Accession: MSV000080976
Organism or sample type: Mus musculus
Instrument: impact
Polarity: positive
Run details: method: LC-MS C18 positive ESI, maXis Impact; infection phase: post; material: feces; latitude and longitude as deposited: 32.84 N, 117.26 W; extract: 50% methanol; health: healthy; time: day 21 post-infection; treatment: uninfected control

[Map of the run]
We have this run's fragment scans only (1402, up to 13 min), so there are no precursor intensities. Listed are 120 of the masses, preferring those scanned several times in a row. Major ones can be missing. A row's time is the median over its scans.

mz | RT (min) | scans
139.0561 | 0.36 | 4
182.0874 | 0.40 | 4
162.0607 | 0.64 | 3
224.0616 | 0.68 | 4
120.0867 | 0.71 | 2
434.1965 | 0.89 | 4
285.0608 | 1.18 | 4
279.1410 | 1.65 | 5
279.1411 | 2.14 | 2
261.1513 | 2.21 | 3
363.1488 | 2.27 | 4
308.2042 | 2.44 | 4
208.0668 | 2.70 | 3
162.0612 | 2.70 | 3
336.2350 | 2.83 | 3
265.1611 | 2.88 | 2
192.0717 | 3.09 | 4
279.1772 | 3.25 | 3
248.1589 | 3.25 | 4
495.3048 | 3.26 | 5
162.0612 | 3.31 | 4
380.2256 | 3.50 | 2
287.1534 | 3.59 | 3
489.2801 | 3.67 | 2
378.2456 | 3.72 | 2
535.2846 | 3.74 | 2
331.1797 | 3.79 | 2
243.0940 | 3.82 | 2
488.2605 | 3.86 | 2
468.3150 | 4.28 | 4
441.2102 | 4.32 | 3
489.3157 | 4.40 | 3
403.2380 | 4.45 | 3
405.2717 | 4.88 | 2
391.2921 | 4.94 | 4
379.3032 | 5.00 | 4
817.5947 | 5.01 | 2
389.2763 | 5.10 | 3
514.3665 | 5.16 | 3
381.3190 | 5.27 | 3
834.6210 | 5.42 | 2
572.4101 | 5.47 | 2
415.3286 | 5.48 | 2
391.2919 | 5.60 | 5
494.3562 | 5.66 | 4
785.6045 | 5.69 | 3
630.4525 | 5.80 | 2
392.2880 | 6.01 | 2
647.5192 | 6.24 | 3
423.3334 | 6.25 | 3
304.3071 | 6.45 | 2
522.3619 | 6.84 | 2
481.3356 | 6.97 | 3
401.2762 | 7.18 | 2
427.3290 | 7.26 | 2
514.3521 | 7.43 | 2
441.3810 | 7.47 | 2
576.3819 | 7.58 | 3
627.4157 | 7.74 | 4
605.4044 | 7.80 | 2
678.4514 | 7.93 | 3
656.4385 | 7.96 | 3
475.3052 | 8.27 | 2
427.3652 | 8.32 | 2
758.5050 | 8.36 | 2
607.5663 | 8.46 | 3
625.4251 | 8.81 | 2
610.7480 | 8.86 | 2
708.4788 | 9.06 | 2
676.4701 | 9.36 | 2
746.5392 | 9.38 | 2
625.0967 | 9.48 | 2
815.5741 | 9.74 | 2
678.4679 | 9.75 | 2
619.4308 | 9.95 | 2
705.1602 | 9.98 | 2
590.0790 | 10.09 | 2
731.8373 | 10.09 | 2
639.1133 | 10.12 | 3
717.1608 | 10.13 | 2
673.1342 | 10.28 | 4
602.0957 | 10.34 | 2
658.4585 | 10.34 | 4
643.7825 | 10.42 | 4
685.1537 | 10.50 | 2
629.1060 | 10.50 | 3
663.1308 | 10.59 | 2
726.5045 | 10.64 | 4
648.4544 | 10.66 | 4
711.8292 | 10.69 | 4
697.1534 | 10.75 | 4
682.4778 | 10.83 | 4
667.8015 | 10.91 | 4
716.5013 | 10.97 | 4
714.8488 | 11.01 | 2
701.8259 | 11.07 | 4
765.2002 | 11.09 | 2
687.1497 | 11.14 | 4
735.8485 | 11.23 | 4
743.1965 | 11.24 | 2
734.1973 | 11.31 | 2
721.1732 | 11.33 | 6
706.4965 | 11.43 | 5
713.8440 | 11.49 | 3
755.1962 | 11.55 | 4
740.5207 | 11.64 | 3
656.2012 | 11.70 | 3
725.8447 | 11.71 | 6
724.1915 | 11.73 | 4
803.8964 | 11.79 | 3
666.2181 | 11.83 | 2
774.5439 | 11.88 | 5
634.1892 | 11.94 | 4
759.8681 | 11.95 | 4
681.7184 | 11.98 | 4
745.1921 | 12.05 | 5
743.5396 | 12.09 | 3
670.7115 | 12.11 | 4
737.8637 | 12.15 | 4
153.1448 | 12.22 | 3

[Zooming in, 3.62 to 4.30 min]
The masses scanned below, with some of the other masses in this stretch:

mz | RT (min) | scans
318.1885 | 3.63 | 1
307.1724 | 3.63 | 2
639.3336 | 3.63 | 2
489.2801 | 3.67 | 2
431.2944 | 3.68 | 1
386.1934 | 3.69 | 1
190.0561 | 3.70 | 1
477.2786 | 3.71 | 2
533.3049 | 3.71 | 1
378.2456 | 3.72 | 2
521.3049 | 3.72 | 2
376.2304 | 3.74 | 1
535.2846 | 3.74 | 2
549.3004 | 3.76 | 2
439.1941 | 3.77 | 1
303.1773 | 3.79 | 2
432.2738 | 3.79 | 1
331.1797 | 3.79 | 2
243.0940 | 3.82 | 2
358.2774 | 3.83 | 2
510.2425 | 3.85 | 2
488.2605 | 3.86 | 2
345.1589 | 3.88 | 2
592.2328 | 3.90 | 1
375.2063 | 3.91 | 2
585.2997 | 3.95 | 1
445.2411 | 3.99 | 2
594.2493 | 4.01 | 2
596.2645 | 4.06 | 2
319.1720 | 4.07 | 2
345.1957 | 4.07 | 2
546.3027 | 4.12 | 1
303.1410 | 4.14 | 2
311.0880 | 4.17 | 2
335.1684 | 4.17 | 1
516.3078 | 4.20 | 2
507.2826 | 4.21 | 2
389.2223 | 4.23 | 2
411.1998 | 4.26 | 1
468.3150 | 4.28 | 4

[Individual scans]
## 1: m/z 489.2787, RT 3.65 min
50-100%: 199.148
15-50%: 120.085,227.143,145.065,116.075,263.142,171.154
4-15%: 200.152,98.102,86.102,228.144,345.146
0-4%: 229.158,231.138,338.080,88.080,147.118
Tentative composition C25H37N4O6+.
Peak assignments:
- 145.065 C10H9O+
- 199.148 C15H19+
- 263.142 C14H19N2O3+
- 345.146 C18H21N2O5+

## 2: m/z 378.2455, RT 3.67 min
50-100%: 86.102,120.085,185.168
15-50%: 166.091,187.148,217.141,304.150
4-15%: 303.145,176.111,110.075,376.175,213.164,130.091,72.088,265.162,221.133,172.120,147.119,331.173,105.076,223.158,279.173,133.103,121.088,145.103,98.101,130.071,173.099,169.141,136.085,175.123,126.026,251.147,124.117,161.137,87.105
By mass alone: 147.119 C11H15+, 145.103 C11H13+, 133.103 C10H13+.

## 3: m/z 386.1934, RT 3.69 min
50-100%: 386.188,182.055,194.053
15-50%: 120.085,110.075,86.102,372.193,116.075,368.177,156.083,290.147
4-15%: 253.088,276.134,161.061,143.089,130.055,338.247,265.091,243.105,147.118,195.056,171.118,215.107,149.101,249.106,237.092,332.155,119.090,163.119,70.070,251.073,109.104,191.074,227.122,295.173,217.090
By mass alone: 171.118 C13H15+, 156.083 C11H10N+, 147.118 C11H15+.

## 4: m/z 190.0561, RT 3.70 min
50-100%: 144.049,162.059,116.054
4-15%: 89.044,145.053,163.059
C7H12NO3S+; most likely C7H11NO3S as [M+H]+. No structure assigned.
Peak assignments:
- 116.054 C5H10NS+ loss of C2H2O3
- 144.049 C6H10NOS+ loss of CH2O2
- 162.059 C6H12NO2S+ loss of CO

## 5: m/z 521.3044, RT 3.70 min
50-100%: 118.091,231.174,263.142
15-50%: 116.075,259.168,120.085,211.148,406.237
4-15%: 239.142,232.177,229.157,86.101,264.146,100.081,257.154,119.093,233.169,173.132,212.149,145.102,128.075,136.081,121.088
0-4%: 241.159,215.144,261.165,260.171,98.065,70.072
C26H41N4O7+; most likely C26H40N4O7 as [M+H]+. No structure assigned. This scan alone may not settle the call.
Peak assignments:
- 145.102 C11H13+
- 173.132 C13H17+
- 211.148 C16H19+
- 229.157 C11H21N2O3+
- 239.142 C12H19N2O3+
- 257.154 C17H21O2+
- 263.142 C14H19N2O3+
- 406.237 C21H32N3O5+

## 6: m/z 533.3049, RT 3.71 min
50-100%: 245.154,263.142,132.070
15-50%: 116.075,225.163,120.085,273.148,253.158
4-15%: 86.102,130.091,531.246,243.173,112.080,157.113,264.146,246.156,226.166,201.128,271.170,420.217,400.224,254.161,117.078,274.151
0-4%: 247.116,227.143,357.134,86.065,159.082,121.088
C27H41N4O7+; most likely C27H40N4O7 as [M+H]+. No structure assigned.
Peak assignments:
- 201.128 C14H17O+
- 243.173 C12H23N2O3+
- 253.158 C13H21N2O3+
- 271.170 C18H23O2+
- 400.224 C22H30N3O4+

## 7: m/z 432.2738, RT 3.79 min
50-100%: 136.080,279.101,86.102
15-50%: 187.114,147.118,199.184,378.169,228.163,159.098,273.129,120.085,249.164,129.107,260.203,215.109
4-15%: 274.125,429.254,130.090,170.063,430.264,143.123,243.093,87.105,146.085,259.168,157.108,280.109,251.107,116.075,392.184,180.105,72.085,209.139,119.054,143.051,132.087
Tentative composition C25H38NO5+. The call may need more than this one scan. Much of the strong signal is not assigned to this ion.

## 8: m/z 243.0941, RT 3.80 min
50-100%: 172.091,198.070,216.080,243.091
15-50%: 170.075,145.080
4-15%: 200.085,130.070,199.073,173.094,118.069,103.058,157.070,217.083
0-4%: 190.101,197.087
Ranked ion formulas (unconfirmed): C9H15N4O2S+ 0.28.

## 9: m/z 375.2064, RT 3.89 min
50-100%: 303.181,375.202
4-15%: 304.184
Tentative composition C19H27N4O4+. This scan alone may not settle the call.
Peak assignments:
- 303.181 C16H23N4O2+ loss of C3H4O2
- 375.202 C19H27N4O4+ (precursor)
Candidates for C19H26N4O4 [M+H]+, with the chance of each:
- CCC(C)C(NC(=O)C(Cc1c[nH]c2ccccc12)NC(=O)CN)C(=O)O, p=0.09
- CC(C)CC(NC(=O)C(Cc1c[nH]c2ccccc12)NC(=O)CN)C(=O)O, p=0.09
- not listed, p=0.82

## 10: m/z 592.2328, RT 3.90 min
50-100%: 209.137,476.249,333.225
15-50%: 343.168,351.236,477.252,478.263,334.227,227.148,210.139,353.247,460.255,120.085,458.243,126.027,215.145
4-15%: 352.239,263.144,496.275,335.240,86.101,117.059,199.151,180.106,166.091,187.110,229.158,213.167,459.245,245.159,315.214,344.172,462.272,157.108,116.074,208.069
Tentative composition C26H42NO10S2+. This scan alone may not settle the call.
Peak assignments:
- 120.085 C5H14NS+
- 166.091 C6H16NO2S+
- 180.106 C7H18NO2S+
- 199.151 C12H23S+
- 209.137 C13H21S+
- 215.145 C15H19O+
- 227.148 C13H23OS+
- 229.158 C16H21O+
- 245.159 C13H25O2S+
- 263.144 C19H19O+
- 353.247 C24H33O2+
- 462.272 C22H40NO9+
- 496.275 C26H42NO6S+ loss of O4S

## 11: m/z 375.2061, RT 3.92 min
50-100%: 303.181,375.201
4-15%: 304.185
Tentative composition C19H27N4O4+. This scan alone may not settle the call.
Peak assignments:
- 303.181 C16H23N4O2+ loss of C3H4O2
- 375.201 C19H27N4O4+ (precursor)
Candidates for C19H26N4O4 [M+H]+, with the chance of each:
- CCC(C)C(NC(=O)C(Cc1c[nH]c2ccccc12)NC(=O)CN)C(=O)O, p=0.09
- CC(C)CC(NC(=O)C(Cc1c[nH]c2ccccc12)NC(=O)CN)C(=O)O, p=0.09
- not listed, p=0.82

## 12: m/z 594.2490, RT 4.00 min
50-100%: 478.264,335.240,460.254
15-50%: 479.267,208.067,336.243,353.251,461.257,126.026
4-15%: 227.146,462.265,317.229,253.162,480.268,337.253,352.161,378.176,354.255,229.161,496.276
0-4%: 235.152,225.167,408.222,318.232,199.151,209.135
C26H44NO10S2+; most likely C26H43NO10S2 as [M+H]+. No structure assigned.
Peak assignments:
- 208.067 C7H14NO4S+
- 229.161 C16H21O+
- 337.253 C24H33O+
- 496.276 C26H42NO6S+ loss of H2O4S

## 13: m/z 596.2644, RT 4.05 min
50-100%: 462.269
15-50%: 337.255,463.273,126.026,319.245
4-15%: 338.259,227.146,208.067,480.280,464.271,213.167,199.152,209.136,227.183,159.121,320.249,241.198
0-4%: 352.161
[M+H]+ of C26H45NO10S2; a weak lead is 3-Sulfocholyltaurine, CC(CCC(=O)NCCS(=O)(=O)O)C1CCC2C3C(O)CC4CC(OS(=O)(=O)O)CCC4(C)C3CC(O)C12C or something close to it.
Peak assignments:
- 159.121 C9H19S+
- 199.152 C12H23S+
- 209.136 C13H21S+
- 213.167 C13H25S+
Candidates for C26H45NO10S2 [M+H]+, with the chance of each:
- 3-Sulfocholyltaurine, CC(CCC(=O)NCCS(=O)(=O)O)C1CCC2C3C(O)CC4CC(OS(=O)(=O)O)CCC4(C)C3CC(O)C12C, p=0.40
- CC(CCC(=O)NCCS(=O)(=O)O)C1CCC2C3C(OS(=O)(=O)O)CC4CC(O)CCC4(C)C3CC(O)C12C, p=0.13
- CC(CCC(=O)NCCS(=O)(=O)O)C1CCC2C3C(OS(=O)(=O)O)C(O)C4CC(O)CCC4(C)C3CCC12C, p=0.06
- not listed, p=0.41

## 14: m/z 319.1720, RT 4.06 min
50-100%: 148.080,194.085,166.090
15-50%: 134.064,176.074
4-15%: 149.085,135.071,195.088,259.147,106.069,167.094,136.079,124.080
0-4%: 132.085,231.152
Ranked ion formulas (unconfirmed): C14H27N2O4S+ 0.27.

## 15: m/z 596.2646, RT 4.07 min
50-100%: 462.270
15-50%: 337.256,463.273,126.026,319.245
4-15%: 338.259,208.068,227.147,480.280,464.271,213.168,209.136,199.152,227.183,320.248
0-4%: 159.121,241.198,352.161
[M+H]+ of C26H45NO10S2; a weak lead is 3-Sulfocholyltaurine, CC(CCC(=O)NCCS(=O)(=O)O)C1CCC2C3C(O)CC4CC(OS(=O)(=O)O)CCC4(C)C3CC(O)C12C or something close to it.
Peak assignments:
- 199.152 C12H23S+
- 209.136 C13H21S+
- 213.168 C13H25S+
- 227.183 C14H27S+
Candidates for C26H45NO10S2 [M+H]+, with the chance of each:
- 3-Sulfocholyltaurine, CC(CCC(=O)NCCS(=O)(=O)O)C1CCC2C3C(O)CC4CC(OS(=O)(=O)O)CCC4(C)C3CC(O)C12C, p=0.40
- CC(CCC(=O)NCCS(=O)(=O)O)C1CCC2C3C(OS(=O)(=O)O)CC4CC(O)CCC4(C)C3CC(O)C12C, p=0.13
- CC(CCC(=O)NCCS(=O)(=O)O)C1CCC2C3C(OS(=O)(=O)O)C(O)C4CC(O)CCC4(C)C3CCC12C, p=0.06
- not listed, p=0.41

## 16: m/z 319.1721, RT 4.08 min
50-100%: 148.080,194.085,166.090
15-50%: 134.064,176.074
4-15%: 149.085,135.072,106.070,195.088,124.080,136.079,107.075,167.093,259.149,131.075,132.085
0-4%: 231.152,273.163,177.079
Ranked ion formulas (unconfirmed): C14H27N2O4S+ 0.23.

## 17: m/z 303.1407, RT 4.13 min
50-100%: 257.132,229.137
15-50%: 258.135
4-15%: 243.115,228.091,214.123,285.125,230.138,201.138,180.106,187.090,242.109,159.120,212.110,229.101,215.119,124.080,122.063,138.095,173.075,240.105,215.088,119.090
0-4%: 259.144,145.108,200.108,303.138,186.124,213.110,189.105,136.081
Tentative composition C13H23N2O4S+. This scan alone may not settle the call.
Peak assignments:
- 119.090 C6H15S+
- 122.063 C4H12NOS+
- 159.120 C9H19S+
- 173.075 C7H13N2OS+
- 180.106 C7H18NO2S+
- 187.090 C8H15N2OS+
- 201.138 C13H17N2+
- 212.110 C11H18NOS+ loss of C2H5NO3
- 215.088 C9H15N2O2S+ loss of C4H8O2
- 215.119 C13H15N2O+
- 229.101 C10H17N2O2S+ loss of C3H6O2
- 229.137 C11H21N2OS+ loss of C2H2O3
- 240.105 C12H18NO2S+ loss of CH5NO2
- 257.132 C12H21N2O2S+ loss of CH2O2
- 303.138 C13H23N2O4S+ (precursor)

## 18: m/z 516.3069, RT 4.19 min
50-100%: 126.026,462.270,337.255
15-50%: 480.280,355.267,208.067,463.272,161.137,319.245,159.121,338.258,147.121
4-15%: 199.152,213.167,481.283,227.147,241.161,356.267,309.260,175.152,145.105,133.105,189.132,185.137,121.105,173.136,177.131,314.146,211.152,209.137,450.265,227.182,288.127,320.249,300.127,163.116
Likely taurohyocholic acid, CC(CCC(=O)NCCS(=O)(=O)O)C1CCC2C3C(O)C(O)C4CC(O)CCC4(C)C3CCC12C (C26H45NO7S, [M+H]+). Likely class: Steroids and steroid derivatives.
Peak assignments:
- 133.105 C7H17S+
- 145.105 C8H17S+
- 147.121 C8H19S+
- 159.121 C9H19S+
- 161.137 C9H21S+
- 163.116 C8H19OS+
- 173.136 C10H21S+
- 175.152 C10H23S+
- 177.131 C9H21OS+
- 185.137 C11H21S+
- 189.132 C10H21OS+
- 199.152 C12H23S+
- 209.137 C13H21S+
- 211.152 C13H23S+
- 227.147 C13H23OS+
- 288.127 C13H22NO4S+
- 300.127 C14H22NO4S+
- 309.260 C23H33+
- 314.146 C15H24NO4S+
- 356.267 C20H38NO2S+
- 462.270 C26H40NO4S+ loss of 3 H2O
- 480.280 C26H42NO5S+ loss of 2 H2O
Candidates for C26H45NO7S [M+H]+, with the chance of each:
- taurohyocholic acid, CC(CCC(=O)NCCS(=O)(=O)O)C1CCC2C3C(O)C(O)C4CC(O)CCC4(C)C3CCC12C, p=0.74
- not listed, p=0.26

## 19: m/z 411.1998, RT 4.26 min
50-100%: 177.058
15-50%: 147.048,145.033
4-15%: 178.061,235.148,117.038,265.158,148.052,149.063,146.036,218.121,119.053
Ranked ion formulas (unconfirmed): C17H35N2O5S2+ 0.15.

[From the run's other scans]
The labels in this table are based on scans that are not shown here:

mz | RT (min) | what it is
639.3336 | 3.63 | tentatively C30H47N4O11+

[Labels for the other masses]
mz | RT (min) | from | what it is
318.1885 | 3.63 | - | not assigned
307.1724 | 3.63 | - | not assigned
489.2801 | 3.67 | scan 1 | tentatively C25H37N4O6+
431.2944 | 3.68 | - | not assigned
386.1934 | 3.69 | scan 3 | not assigned
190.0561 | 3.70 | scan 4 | probably C7H11NO3S [M+H]+
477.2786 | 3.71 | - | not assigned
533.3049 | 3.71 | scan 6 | probably C27H40N4O7 [M+H]+
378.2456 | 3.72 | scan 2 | not assigned
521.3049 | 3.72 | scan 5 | probably C26H40N4O7 [M+H]+
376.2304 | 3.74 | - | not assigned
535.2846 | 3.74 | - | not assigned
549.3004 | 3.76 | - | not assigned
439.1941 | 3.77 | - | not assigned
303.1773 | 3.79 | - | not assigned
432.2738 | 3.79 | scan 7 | tentatively C25H38NO5+ (the spectrum may be mixed)
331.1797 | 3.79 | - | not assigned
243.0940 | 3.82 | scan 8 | not assigned
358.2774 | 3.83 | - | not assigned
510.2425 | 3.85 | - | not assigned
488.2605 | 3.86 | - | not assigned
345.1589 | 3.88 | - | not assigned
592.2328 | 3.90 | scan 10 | tentatively C26H42NO10S2+
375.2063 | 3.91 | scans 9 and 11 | tentatively C19H27N4O4+
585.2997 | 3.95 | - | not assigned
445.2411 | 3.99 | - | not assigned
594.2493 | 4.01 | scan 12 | probably C26H43NO10S2 [M+H]+
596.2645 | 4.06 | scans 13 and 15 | tentatively 3-Sulfocholyltaurine or an isomer, C26H45NO10S2 [M+H]+
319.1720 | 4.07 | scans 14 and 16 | not assigned
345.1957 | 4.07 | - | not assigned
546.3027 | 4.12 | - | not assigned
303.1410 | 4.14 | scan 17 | tentatively C13H23N2O4S+
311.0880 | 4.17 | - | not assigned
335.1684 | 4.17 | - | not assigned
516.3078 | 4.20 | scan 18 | likely taurohyocholic acid, C26H45NO7S [M+H]+
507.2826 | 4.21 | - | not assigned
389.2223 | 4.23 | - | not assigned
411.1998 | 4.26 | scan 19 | not assigned
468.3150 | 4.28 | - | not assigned